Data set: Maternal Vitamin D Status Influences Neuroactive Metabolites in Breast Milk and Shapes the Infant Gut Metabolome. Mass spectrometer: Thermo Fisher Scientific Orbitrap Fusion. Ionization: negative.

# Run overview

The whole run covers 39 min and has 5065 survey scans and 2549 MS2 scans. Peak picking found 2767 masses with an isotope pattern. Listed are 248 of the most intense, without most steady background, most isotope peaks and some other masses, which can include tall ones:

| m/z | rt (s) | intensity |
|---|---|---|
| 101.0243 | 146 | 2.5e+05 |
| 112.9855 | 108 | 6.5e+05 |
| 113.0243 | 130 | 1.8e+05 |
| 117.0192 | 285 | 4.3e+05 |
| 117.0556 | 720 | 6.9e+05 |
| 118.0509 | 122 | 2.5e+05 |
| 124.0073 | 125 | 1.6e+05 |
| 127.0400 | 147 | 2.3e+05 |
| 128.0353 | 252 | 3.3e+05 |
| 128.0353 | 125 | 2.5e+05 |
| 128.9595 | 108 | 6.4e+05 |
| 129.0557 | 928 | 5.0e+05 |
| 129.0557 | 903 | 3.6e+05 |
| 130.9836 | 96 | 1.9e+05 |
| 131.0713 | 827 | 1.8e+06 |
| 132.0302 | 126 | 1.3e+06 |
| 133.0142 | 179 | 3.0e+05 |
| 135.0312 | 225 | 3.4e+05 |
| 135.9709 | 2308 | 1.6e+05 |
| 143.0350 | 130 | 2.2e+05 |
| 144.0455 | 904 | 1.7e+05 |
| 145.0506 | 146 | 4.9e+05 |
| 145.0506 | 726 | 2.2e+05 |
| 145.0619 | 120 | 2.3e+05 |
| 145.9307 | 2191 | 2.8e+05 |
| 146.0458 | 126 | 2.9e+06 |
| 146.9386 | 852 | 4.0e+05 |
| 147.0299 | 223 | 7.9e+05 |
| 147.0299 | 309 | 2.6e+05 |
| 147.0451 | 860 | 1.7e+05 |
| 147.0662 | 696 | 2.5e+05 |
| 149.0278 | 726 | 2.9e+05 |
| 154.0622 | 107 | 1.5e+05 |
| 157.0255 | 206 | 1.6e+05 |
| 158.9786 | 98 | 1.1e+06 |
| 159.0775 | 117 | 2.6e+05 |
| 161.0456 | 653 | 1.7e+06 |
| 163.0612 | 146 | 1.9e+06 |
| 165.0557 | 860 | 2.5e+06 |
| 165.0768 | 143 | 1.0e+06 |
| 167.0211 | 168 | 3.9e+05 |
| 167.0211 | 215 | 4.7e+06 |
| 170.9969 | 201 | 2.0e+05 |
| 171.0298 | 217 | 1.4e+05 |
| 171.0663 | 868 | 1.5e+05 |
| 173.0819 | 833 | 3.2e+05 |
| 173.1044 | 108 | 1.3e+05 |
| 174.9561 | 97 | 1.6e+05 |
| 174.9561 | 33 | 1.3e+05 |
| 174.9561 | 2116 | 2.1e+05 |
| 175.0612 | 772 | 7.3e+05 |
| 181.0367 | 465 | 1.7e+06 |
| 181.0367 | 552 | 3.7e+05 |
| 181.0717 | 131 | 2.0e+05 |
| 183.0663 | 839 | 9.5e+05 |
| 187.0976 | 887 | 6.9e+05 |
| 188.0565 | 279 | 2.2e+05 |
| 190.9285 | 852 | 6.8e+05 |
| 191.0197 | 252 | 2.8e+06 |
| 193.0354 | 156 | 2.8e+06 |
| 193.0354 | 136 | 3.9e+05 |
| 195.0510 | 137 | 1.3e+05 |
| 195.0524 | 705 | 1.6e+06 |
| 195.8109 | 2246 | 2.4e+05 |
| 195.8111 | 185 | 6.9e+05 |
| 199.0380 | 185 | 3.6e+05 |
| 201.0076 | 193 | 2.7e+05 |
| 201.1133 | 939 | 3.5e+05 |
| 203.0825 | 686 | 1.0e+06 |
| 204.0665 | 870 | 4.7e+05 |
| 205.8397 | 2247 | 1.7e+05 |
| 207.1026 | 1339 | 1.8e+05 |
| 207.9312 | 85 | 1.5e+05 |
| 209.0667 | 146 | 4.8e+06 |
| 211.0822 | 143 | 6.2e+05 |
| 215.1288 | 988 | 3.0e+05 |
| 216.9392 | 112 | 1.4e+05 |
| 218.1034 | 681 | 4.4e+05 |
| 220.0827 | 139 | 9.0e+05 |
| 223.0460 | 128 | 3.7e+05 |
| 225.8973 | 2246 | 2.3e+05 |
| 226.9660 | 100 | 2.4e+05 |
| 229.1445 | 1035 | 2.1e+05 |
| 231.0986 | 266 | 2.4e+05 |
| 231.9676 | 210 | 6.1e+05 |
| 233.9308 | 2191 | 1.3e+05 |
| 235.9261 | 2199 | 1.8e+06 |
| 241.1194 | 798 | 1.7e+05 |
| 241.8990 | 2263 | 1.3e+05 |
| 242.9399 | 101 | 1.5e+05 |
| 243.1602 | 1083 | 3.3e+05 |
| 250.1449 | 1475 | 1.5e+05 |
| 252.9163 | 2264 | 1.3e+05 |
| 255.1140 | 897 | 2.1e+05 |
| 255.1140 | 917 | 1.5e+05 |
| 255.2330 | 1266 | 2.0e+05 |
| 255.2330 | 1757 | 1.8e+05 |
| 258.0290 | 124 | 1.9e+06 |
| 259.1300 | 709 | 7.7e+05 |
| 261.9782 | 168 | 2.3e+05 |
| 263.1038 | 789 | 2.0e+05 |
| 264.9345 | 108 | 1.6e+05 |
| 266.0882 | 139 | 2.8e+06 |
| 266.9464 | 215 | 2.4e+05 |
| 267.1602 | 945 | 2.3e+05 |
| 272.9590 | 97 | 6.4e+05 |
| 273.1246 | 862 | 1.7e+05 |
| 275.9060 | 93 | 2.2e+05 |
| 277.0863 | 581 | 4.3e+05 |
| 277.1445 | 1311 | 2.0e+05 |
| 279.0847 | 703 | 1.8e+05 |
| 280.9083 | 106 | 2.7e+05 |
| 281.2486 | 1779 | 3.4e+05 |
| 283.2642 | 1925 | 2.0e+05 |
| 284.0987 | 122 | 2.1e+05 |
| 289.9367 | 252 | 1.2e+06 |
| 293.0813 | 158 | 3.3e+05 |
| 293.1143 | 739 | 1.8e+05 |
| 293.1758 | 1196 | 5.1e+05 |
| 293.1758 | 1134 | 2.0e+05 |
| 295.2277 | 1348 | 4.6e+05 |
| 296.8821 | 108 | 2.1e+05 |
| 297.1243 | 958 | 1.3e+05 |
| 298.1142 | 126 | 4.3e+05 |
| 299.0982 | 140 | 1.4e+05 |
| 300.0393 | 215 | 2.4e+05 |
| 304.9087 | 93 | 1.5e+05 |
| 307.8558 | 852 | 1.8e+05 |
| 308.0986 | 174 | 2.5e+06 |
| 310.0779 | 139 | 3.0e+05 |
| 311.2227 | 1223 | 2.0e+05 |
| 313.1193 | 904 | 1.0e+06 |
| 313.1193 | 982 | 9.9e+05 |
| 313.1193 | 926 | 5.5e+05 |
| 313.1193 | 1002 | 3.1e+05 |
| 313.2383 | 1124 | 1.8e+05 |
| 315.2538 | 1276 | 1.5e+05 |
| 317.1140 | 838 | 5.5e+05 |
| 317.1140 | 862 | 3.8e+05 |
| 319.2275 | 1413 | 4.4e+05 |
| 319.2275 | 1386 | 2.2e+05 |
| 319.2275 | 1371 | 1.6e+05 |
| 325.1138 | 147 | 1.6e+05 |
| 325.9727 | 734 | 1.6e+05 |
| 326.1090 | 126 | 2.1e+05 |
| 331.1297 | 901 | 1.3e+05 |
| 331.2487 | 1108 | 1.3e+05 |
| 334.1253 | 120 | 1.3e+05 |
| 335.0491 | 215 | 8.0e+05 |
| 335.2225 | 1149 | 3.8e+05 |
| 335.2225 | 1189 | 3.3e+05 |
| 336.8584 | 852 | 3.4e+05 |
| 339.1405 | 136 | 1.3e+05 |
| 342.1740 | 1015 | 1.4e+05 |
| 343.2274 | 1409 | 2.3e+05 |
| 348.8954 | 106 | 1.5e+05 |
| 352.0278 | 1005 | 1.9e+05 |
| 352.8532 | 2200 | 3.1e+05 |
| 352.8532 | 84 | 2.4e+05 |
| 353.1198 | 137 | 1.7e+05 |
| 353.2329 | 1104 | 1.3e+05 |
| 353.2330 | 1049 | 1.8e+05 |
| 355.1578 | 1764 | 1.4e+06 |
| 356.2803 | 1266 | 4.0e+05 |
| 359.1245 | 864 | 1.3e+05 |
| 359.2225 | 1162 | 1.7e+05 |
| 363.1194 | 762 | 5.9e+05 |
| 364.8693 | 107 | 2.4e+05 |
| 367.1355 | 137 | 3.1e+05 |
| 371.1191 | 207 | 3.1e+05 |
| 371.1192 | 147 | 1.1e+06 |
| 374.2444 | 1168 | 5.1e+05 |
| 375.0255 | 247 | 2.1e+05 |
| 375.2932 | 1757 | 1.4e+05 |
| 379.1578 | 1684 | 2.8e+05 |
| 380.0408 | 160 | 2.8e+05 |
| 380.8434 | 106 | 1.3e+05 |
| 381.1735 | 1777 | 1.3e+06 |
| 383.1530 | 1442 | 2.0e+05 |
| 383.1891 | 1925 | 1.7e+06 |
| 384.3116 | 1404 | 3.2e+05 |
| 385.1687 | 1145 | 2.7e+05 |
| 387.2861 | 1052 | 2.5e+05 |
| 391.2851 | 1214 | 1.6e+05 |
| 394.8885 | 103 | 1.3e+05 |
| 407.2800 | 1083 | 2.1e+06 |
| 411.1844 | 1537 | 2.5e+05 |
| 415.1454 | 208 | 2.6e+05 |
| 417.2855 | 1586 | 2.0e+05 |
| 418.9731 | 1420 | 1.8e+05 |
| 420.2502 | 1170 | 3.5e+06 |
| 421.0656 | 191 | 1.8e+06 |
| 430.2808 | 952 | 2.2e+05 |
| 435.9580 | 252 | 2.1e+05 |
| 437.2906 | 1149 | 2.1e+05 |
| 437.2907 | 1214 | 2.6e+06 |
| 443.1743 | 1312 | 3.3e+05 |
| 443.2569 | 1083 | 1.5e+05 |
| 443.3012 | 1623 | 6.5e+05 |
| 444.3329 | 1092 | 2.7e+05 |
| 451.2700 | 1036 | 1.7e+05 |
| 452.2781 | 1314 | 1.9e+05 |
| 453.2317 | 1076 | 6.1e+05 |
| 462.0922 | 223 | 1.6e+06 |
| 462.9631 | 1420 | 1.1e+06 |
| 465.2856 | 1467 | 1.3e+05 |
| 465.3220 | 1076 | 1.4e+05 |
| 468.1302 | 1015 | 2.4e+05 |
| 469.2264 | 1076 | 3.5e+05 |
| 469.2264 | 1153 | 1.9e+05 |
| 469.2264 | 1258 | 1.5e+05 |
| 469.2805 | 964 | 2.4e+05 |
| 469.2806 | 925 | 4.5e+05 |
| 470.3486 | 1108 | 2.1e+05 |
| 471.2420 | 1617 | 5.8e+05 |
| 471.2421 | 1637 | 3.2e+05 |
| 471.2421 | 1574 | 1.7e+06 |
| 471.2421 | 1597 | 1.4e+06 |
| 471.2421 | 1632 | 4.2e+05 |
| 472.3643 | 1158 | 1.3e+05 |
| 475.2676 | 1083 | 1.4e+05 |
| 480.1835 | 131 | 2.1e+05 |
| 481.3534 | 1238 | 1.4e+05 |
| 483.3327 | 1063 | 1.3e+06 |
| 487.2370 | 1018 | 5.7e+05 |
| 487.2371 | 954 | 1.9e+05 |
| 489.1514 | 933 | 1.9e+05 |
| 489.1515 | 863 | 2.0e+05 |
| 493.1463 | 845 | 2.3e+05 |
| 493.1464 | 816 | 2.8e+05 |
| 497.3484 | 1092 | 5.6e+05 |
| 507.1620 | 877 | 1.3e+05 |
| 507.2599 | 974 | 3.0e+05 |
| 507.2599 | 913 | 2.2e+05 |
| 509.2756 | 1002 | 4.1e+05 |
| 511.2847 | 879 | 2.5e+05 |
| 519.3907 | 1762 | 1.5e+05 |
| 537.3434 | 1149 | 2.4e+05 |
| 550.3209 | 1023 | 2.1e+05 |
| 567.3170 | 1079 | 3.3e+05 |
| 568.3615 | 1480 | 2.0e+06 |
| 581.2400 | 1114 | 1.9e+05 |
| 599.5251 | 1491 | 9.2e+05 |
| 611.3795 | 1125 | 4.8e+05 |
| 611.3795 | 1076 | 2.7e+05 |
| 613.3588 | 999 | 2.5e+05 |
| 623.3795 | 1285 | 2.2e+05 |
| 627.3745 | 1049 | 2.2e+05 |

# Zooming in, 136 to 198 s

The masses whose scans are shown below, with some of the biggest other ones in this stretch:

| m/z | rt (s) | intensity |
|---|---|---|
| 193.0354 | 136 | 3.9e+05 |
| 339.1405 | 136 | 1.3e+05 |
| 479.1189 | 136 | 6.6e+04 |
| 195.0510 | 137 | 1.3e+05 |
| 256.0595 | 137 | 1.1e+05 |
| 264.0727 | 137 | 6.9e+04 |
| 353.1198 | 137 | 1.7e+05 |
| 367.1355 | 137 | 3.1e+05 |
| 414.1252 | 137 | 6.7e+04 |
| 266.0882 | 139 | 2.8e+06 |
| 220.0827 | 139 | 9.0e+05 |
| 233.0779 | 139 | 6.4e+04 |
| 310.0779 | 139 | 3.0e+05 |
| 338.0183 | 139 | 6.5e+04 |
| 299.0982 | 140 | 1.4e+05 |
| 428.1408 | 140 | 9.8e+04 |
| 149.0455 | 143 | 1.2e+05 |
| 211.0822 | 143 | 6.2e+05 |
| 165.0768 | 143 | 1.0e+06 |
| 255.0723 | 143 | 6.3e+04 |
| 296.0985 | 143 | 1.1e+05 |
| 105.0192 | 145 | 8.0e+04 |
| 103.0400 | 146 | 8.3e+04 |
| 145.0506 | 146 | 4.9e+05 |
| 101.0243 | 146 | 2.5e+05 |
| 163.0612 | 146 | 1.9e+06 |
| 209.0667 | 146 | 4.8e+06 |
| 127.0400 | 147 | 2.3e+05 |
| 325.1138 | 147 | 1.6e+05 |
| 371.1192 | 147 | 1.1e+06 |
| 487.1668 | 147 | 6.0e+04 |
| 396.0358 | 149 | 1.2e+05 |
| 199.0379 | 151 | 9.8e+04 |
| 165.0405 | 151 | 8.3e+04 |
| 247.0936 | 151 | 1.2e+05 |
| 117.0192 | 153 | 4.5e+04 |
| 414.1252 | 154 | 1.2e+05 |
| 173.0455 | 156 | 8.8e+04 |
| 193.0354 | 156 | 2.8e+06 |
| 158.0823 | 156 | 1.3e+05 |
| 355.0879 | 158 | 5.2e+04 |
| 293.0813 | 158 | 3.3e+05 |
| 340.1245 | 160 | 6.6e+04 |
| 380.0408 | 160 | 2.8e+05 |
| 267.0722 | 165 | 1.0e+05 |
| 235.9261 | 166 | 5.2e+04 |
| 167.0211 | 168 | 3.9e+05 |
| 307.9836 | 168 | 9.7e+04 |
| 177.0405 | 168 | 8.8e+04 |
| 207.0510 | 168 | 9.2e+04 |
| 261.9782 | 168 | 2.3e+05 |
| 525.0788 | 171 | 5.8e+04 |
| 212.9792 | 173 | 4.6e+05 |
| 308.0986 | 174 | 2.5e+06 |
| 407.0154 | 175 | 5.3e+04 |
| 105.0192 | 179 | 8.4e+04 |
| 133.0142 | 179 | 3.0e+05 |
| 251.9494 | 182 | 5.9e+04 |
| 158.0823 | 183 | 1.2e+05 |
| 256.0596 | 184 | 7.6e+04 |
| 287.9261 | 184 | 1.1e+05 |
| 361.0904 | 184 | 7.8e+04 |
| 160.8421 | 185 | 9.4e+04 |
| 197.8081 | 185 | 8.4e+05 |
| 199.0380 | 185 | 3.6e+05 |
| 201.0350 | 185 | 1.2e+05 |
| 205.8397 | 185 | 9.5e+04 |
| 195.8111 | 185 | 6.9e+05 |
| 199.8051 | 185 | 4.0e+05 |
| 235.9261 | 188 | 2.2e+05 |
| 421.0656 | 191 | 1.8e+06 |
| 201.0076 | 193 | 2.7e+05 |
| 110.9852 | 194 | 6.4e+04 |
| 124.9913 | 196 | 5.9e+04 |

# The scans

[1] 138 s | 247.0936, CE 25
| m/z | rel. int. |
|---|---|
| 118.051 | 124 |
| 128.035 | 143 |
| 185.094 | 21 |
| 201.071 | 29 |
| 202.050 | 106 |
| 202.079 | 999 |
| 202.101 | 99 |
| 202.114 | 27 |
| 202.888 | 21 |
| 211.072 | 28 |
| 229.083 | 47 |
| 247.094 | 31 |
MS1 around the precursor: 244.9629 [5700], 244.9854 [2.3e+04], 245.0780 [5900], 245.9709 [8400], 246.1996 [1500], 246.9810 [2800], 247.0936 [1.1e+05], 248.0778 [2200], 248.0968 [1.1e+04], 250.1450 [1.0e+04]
Mass differences fit C5H7NO3 to 118.051.

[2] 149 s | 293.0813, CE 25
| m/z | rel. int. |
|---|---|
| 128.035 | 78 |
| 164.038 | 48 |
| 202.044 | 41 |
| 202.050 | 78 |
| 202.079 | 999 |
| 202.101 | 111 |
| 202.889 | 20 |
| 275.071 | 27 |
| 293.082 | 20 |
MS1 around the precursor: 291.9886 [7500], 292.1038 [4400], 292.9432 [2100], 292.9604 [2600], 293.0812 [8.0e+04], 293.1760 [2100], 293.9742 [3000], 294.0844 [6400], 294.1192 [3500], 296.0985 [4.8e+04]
Formula candidates: C18H13O4- 0.74. If right, neutral C18H14O4, [M-H]-.

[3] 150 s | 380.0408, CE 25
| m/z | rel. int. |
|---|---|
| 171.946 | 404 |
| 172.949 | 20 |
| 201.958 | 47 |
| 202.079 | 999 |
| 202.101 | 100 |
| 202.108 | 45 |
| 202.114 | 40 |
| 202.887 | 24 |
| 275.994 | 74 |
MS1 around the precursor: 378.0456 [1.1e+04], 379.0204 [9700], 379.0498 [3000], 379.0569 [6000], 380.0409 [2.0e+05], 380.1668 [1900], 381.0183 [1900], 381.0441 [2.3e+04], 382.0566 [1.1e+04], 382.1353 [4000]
Formula candidates: C11H16N3O8P2- 0.17.

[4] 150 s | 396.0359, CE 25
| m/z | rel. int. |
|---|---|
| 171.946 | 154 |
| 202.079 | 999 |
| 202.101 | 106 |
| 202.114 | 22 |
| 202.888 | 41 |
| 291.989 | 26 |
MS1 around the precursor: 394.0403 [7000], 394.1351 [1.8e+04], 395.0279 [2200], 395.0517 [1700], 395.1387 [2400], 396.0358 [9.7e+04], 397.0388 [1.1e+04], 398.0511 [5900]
Formula candidates: C11H16N3O9P2- 0.26.

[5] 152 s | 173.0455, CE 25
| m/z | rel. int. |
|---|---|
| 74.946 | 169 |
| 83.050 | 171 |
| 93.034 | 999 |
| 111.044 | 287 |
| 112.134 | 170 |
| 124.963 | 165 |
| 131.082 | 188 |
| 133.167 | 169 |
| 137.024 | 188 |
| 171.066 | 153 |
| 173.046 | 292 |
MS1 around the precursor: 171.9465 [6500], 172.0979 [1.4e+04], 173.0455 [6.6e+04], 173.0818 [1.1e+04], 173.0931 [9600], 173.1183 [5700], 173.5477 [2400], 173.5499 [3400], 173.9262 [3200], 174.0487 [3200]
The ion is C7H9O5-. Likely class: Organooxygen compounds.
Peaks:
173.046 precursor
137.024 C7H5O3- (loss of 2 H2O)
111.044 C6H7O2- (loss of CH2O3)
93.034 C6H5O- (loss of CH4O4)
83.050 C5H7O- (loss of C2H2O4)

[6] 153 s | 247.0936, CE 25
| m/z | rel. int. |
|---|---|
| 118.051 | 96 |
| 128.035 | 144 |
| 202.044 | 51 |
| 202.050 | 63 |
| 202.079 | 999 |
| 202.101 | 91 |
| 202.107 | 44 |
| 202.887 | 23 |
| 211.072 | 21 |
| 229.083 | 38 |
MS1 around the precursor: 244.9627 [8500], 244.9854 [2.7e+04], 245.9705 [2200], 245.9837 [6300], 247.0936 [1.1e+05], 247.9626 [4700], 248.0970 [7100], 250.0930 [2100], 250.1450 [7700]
Unassigned.

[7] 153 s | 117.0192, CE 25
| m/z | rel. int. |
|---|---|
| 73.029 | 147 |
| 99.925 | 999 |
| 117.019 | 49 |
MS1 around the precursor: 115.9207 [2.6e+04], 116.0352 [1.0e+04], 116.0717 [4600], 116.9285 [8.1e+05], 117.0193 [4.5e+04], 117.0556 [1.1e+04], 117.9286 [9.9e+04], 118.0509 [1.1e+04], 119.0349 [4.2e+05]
Ion C4H5O4-, likely [M-H]- of C4H6O4; structure open. The spectrum may be mixed.

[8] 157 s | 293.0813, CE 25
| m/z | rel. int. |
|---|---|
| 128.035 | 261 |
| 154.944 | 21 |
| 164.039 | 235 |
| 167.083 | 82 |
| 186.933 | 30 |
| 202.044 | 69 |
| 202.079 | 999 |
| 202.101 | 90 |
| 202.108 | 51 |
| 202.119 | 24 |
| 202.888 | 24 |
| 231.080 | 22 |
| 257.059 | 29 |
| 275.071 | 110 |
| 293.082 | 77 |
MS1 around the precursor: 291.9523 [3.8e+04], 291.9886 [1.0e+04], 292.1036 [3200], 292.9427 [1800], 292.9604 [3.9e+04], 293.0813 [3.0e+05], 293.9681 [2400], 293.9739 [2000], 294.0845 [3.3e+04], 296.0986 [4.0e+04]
Formula candidates: C18H13O4- 0.54. If right, neutral C18H14O4, [M-H]-.

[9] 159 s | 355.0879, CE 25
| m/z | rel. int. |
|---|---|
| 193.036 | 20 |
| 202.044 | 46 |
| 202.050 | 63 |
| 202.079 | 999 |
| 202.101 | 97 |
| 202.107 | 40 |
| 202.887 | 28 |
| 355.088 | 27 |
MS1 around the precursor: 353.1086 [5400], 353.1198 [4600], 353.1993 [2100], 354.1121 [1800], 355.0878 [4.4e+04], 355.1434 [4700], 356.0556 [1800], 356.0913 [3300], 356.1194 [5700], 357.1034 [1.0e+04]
Ion formula probably C12H19O12-. This ion alone may not settle the call. Some main peaks are unassigned, so the spectrum may be mixed.

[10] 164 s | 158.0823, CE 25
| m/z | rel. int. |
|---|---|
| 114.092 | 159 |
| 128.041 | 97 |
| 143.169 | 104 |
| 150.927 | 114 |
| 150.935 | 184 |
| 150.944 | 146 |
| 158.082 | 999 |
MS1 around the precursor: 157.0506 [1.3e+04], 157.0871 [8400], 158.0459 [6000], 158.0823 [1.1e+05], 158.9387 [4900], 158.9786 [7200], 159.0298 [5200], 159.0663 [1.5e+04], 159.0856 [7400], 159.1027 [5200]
Ion C7H12NO3-, likely [M-H]- of C7H13NO3; structure open.

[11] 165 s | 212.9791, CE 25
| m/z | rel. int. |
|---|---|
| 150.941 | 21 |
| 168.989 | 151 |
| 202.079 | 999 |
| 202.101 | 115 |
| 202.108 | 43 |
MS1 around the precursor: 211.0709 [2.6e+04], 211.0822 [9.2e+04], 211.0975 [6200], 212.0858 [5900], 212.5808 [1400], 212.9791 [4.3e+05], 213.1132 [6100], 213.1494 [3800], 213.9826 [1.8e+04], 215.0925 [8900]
The ion is C4F7O2-. Some main peaks are unassigned, so the spectrum may be mixed.

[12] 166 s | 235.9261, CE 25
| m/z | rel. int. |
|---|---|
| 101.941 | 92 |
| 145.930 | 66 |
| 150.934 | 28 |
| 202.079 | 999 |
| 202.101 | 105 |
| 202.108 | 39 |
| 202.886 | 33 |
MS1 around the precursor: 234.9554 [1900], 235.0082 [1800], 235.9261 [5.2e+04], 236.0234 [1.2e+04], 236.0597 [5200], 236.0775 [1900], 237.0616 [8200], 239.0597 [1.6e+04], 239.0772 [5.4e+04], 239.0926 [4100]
Likely inorganic or metal-containing ion.

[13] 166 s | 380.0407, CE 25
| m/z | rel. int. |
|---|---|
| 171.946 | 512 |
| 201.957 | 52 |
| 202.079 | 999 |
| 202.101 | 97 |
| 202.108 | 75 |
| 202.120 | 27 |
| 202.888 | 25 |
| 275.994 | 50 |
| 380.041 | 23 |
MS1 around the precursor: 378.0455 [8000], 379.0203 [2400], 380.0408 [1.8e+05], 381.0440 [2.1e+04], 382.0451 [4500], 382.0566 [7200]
Formula candidates: C11H16N3O8P2- 0.15.

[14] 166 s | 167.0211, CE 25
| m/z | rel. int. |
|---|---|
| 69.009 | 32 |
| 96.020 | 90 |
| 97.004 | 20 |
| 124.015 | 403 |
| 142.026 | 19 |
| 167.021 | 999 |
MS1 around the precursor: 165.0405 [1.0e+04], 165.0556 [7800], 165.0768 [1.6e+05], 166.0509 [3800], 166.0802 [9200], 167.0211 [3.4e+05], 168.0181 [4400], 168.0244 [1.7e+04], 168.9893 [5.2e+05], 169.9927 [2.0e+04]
Ion C5H3N4O3-, likely [M-H]- of C5H4N4O3; structure open. Likely class: Imidazopyrimidines.
Peaks:
167.021 precursor
124.015 C4H2N3O2- (loss of HNCO)
97.004 C3HN2O2- (loss of C2H2N2O)
96.020 C3H2N3O- (loss of C2HNO2)
69.009 C2HN2O- (loss of C3H2N2O2)
Candidates for C5H4N4O3 [M-H]-, with the chance of each:
Uric acid, O=c1[nH]c(=O)c2[nH]c(O)nc2[nH]1 (0.48)
none of these (0.52)

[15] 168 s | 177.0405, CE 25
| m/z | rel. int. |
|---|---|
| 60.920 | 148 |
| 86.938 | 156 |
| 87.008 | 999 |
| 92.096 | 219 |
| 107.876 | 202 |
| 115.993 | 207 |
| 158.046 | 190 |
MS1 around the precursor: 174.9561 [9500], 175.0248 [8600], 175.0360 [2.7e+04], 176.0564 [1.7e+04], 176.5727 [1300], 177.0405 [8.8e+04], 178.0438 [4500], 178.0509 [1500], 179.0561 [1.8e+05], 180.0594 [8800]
The ion is C6H9O6-. Some main peaks are unassigned, so the spectrum may be mixed.

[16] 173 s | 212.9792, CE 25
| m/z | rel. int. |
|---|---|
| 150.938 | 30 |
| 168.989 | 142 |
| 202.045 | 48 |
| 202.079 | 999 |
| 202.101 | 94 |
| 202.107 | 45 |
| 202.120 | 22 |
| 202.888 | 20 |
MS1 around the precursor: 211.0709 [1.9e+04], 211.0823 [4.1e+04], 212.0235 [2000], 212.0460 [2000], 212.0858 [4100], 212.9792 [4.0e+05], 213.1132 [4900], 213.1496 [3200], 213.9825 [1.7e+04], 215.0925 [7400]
The ion is C4F7O2-. Some main peaks are unassigned, so the spectrum may be mixed.

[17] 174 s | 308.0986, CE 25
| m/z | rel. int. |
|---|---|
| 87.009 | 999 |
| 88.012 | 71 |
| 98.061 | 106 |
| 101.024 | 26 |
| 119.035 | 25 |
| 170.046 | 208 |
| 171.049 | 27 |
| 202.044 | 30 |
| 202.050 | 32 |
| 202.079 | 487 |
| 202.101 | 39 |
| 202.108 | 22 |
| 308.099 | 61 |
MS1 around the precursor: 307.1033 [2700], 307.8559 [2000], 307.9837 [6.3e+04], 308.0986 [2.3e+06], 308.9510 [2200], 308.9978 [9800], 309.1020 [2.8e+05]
[M-H]- of C11H19NO9; a weak lead is Aceneuramic acid, CC(=O)NC(C(O)CC(=O)C(=O)O)C(O)C(O)C(O)CO or something close to it. Likely class: Organooxygen compounds.
Peaks:
308.099 precursor
170.046 C7H8NO4-
98.061 C5H8NO-
87.009 C3H3O3-

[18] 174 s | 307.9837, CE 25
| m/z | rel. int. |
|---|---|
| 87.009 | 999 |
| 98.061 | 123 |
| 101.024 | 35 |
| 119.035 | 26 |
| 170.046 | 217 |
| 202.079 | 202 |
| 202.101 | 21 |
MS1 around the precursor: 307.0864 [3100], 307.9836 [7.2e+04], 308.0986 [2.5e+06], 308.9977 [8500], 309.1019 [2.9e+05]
Formula candidates: C7H8N3O7P2- 0.43. The spectrum may be mixed.

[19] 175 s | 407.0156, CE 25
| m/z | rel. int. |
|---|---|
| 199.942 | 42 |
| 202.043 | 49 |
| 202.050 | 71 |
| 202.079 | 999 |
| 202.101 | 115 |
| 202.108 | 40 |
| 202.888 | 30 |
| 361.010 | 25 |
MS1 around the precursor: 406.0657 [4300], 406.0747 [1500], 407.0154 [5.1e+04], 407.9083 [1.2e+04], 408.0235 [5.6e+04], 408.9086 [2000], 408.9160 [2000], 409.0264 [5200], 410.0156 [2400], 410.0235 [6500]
Formula candidates: C20H11N2O4S2- 0.13.

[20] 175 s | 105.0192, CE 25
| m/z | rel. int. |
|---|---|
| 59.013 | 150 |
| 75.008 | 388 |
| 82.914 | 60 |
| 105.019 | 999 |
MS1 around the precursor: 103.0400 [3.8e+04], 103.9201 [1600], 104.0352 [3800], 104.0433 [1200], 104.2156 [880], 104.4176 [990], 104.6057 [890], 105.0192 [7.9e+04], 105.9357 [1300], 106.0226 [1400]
The ion is C3H5O4-.
Peaks:
105.019 precursor
75.008 C2H3O3- (loss of CH2O)
59.013 C2H3O2- (loss of CH2O2)

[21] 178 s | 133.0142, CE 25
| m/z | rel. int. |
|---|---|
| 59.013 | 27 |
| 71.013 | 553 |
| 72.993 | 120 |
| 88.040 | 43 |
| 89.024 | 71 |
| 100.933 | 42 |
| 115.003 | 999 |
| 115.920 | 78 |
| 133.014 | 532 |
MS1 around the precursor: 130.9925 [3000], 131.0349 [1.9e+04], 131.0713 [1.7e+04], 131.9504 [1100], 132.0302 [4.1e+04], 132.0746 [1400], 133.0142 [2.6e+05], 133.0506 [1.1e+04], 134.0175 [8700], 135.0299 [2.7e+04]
The ion is C4H5O5-. Likely class: Hydroxy acids and derivatives.
Peaks:
133.014 precursor
115.003 C4H3O4- (loss of H2O)
89.024 C3H5O3- (loss of CO2)
72.993 C2HO3- (loss of C2H4O2)
71.013 C3H3O2- (loss of CH2O3)

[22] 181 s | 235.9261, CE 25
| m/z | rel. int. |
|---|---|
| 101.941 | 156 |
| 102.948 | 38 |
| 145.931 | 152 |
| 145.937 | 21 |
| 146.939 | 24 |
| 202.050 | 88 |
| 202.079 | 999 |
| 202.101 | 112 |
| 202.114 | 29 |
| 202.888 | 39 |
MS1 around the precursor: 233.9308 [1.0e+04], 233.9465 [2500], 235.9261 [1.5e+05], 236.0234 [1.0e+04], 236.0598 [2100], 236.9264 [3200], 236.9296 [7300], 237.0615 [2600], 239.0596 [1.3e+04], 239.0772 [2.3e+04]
Likely inorganic or metal-containing ion.

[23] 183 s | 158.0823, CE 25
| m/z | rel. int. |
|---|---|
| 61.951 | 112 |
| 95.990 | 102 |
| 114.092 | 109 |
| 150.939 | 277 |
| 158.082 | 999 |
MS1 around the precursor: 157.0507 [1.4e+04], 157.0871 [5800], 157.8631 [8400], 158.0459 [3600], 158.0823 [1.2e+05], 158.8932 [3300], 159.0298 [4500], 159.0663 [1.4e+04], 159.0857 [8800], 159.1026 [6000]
Ion C7H12NO3-, likely [M-H]- of C7H13NO3; structure open.

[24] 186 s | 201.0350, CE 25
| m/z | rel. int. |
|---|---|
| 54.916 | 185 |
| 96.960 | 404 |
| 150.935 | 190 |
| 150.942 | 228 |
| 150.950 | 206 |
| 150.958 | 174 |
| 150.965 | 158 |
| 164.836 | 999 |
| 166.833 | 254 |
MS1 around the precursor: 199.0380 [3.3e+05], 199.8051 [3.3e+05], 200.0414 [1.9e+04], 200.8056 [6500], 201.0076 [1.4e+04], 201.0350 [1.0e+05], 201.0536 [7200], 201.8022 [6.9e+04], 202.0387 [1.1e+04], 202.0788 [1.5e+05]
Likely inorganic or metal-containing ion. The spectrum may be mixed.

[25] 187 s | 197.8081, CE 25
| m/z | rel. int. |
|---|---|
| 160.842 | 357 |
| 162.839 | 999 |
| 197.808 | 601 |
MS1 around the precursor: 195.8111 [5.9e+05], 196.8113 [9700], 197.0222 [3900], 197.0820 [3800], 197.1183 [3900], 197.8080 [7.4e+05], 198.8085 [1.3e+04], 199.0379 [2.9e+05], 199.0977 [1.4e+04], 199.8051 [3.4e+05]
Likely inorganic or metal-containing ion.

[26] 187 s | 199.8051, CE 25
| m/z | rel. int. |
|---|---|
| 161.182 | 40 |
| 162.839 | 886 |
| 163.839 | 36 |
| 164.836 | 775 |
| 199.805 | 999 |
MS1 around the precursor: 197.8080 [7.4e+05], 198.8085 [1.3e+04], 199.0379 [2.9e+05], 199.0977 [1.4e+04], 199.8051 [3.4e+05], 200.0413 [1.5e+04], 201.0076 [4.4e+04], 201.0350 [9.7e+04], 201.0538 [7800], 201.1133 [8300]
Likely inorganic or metal-containing ion. This scan alone may not settle the call.

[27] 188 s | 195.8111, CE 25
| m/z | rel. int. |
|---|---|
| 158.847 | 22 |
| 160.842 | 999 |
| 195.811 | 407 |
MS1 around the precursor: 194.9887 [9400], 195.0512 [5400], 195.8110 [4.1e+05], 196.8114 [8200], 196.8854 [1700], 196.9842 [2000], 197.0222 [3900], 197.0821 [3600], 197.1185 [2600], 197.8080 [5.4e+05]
Likely inorganic or metal-containing ion.

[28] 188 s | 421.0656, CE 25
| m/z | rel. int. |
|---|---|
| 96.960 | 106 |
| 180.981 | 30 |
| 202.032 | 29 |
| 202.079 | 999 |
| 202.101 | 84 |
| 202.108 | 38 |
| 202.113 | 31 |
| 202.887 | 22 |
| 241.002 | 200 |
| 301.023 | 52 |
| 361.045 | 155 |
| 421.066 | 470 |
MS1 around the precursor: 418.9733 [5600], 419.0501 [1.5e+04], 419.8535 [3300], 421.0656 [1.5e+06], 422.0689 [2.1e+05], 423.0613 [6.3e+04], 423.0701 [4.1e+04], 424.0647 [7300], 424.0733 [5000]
Ion formula probably C12H21O14S-. Some main peaks are unassigned, so the spectrum may be mixed.

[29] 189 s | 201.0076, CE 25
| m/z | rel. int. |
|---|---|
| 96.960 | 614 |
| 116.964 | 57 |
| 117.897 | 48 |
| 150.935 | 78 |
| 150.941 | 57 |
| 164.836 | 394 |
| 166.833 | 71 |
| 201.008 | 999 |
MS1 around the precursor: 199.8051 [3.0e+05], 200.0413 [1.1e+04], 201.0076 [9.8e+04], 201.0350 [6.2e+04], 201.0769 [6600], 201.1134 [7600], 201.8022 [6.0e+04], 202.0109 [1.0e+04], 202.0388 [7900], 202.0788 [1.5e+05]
Ion formula probably C4H9O7S-. This scan alone may not settle the call. The spectrum may be mixed.
Peaks:
201.008 precursor
96.960 HO4S-

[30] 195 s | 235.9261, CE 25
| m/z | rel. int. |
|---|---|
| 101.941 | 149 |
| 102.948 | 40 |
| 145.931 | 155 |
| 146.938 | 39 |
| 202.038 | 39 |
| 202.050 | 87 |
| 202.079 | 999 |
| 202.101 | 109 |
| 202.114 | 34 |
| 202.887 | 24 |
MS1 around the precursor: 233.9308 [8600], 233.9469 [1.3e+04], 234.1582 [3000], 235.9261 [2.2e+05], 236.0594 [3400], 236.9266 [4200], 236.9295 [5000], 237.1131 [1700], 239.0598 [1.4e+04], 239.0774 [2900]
Likely inorganic or metal-containing ion.

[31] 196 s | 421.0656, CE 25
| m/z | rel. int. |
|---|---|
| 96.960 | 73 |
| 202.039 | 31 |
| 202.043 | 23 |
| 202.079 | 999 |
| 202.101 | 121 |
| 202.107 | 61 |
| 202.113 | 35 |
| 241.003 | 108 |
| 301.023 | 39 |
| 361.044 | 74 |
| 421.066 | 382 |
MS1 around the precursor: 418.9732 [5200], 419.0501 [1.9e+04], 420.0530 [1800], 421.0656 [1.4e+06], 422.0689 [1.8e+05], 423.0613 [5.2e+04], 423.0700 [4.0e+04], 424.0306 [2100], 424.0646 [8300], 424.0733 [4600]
Ion formula probably C12H21O14S-. Some main peaks are unassigned, so the spectrum may be mixed.

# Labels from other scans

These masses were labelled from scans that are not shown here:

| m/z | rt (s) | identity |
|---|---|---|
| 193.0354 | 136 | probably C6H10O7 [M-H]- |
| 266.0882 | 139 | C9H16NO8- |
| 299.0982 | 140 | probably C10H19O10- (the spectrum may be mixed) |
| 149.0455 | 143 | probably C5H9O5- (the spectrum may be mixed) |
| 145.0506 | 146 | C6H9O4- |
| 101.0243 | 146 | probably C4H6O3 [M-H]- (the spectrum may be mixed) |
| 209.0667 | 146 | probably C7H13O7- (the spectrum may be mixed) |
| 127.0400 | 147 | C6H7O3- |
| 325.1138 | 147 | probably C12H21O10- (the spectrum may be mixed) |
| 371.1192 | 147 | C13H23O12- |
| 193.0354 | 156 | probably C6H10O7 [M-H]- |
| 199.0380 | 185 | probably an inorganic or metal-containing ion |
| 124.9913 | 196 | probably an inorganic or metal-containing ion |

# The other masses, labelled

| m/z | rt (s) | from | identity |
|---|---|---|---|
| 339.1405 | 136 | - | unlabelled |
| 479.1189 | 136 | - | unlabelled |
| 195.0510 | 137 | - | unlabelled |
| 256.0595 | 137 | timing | probably [M+Cl]- of the molecule that gives 266.0882 (C8H15NO6) |
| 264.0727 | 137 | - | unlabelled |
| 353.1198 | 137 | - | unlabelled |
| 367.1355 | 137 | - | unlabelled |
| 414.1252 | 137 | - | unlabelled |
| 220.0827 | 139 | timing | probably [M-H]- of the molecule that gives 266.0882 (C8H15NO6) |
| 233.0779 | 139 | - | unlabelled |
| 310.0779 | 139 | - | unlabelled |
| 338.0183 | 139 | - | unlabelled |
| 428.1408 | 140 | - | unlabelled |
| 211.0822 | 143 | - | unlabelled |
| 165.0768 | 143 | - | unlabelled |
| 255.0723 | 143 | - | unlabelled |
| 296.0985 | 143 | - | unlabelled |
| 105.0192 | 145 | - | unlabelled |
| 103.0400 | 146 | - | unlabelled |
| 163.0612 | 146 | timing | probably [M-H]- of the molecule that gives 209.0667 (C6H12O5) |
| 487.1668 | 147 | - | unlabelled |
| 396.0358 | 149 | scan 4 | unlabelled |
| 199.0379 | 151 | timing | probably [M+Cl]- of the molecule that gives 209.0667 (C6H12O5) |
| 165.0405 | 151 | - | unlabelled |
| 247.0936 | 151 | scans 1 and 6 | unlabelled |
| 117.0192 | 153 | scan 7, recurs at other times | probably C4H6O4 [M-H]- (the spectrum may be mixed) (perhaps background, or a peak's tail) |
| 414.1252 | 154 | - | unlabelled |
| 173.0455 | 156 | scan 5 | C7H9O5- |
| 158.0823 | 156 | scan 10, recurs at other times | probably C7H13NO3 [M-H]- (perhaps background, or a peak's tail) |
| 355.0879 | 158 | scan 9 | tentatively C12H19O12- (the spectrum may be mixed) |
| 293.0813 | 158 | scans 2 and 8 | unlabelled |
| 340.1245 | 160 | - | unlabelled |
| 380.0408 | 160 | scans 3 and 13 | unlabelled |
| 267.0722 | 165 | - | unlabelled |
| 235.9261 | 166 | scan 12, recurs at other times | probably an inorganic or metal-containing ion (perhaps background, or a peak's tail) |
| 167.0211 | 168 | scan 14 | probably C5H4N4O3 [M-H]- |
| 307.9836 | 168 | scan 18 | unlabelled |
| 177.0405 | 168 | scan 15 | probably C6H9O6- (the spectrum may be mixed) |
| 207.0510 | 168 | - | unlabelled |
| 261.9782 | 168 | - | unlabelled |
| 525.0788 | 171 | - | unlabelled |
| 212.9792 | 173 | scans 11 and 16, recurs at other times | probably C4F7O2- (the spectrum may be mixed) (perhaps background, or a peak's tail) |
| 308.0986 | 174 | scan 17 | tentatively Aceneuramic acid or an isomer, C11H19NO9 [M-H]- |
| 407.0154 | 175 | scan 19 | unlabelled |
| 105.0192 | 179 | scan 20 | C3H5O4- |
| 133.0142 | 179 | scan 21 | C4H5O5- |
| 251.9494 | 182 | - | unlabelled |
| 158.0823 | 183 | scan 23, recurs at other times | probably C7H13NO3 [M-H]- (perhaps background, or a peak's tail) |
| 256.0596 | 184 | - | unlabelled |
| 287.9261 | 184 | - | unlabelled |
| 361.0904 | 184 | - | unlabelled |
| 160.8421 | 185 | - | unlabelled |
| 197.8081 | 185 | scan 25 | probably an inorganic or metal-containing ion |
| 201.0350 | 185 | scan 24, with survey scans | probably an isotope peak of 199.0380 |
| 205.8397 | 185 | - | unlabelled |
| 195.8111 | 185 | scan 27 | probably an inorganic or metal-containing ion |
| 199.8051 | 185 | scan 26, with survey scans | probably an isotope peak of 197.8081 |
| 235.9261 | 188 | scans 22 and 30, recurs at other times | probably an inorganic or metal-containing ion (perhaps background, or a peak's tail) |
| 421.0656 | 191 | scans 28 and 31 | tentatively C12H21O14S- (the spectrum may be mixed) |
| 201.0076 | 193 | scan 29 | tentatively C4H9O7S- (the spectrum may be mixed) |
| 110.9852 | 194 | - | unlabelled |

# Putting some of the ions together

- At 139 s, 3 masses probably come from one molecule, C8H15NO6: 266.0882 [M+HCOO]-, 220.0827 [M-H]- and 256.0595 [M+Cl]-.
- At 146 s, 3 masses probably come from one molecule, C6H12O5: 209.0667 [M+HCOO]-, 163.0612 [M-H]- and 199.0379 [M+Cl]-.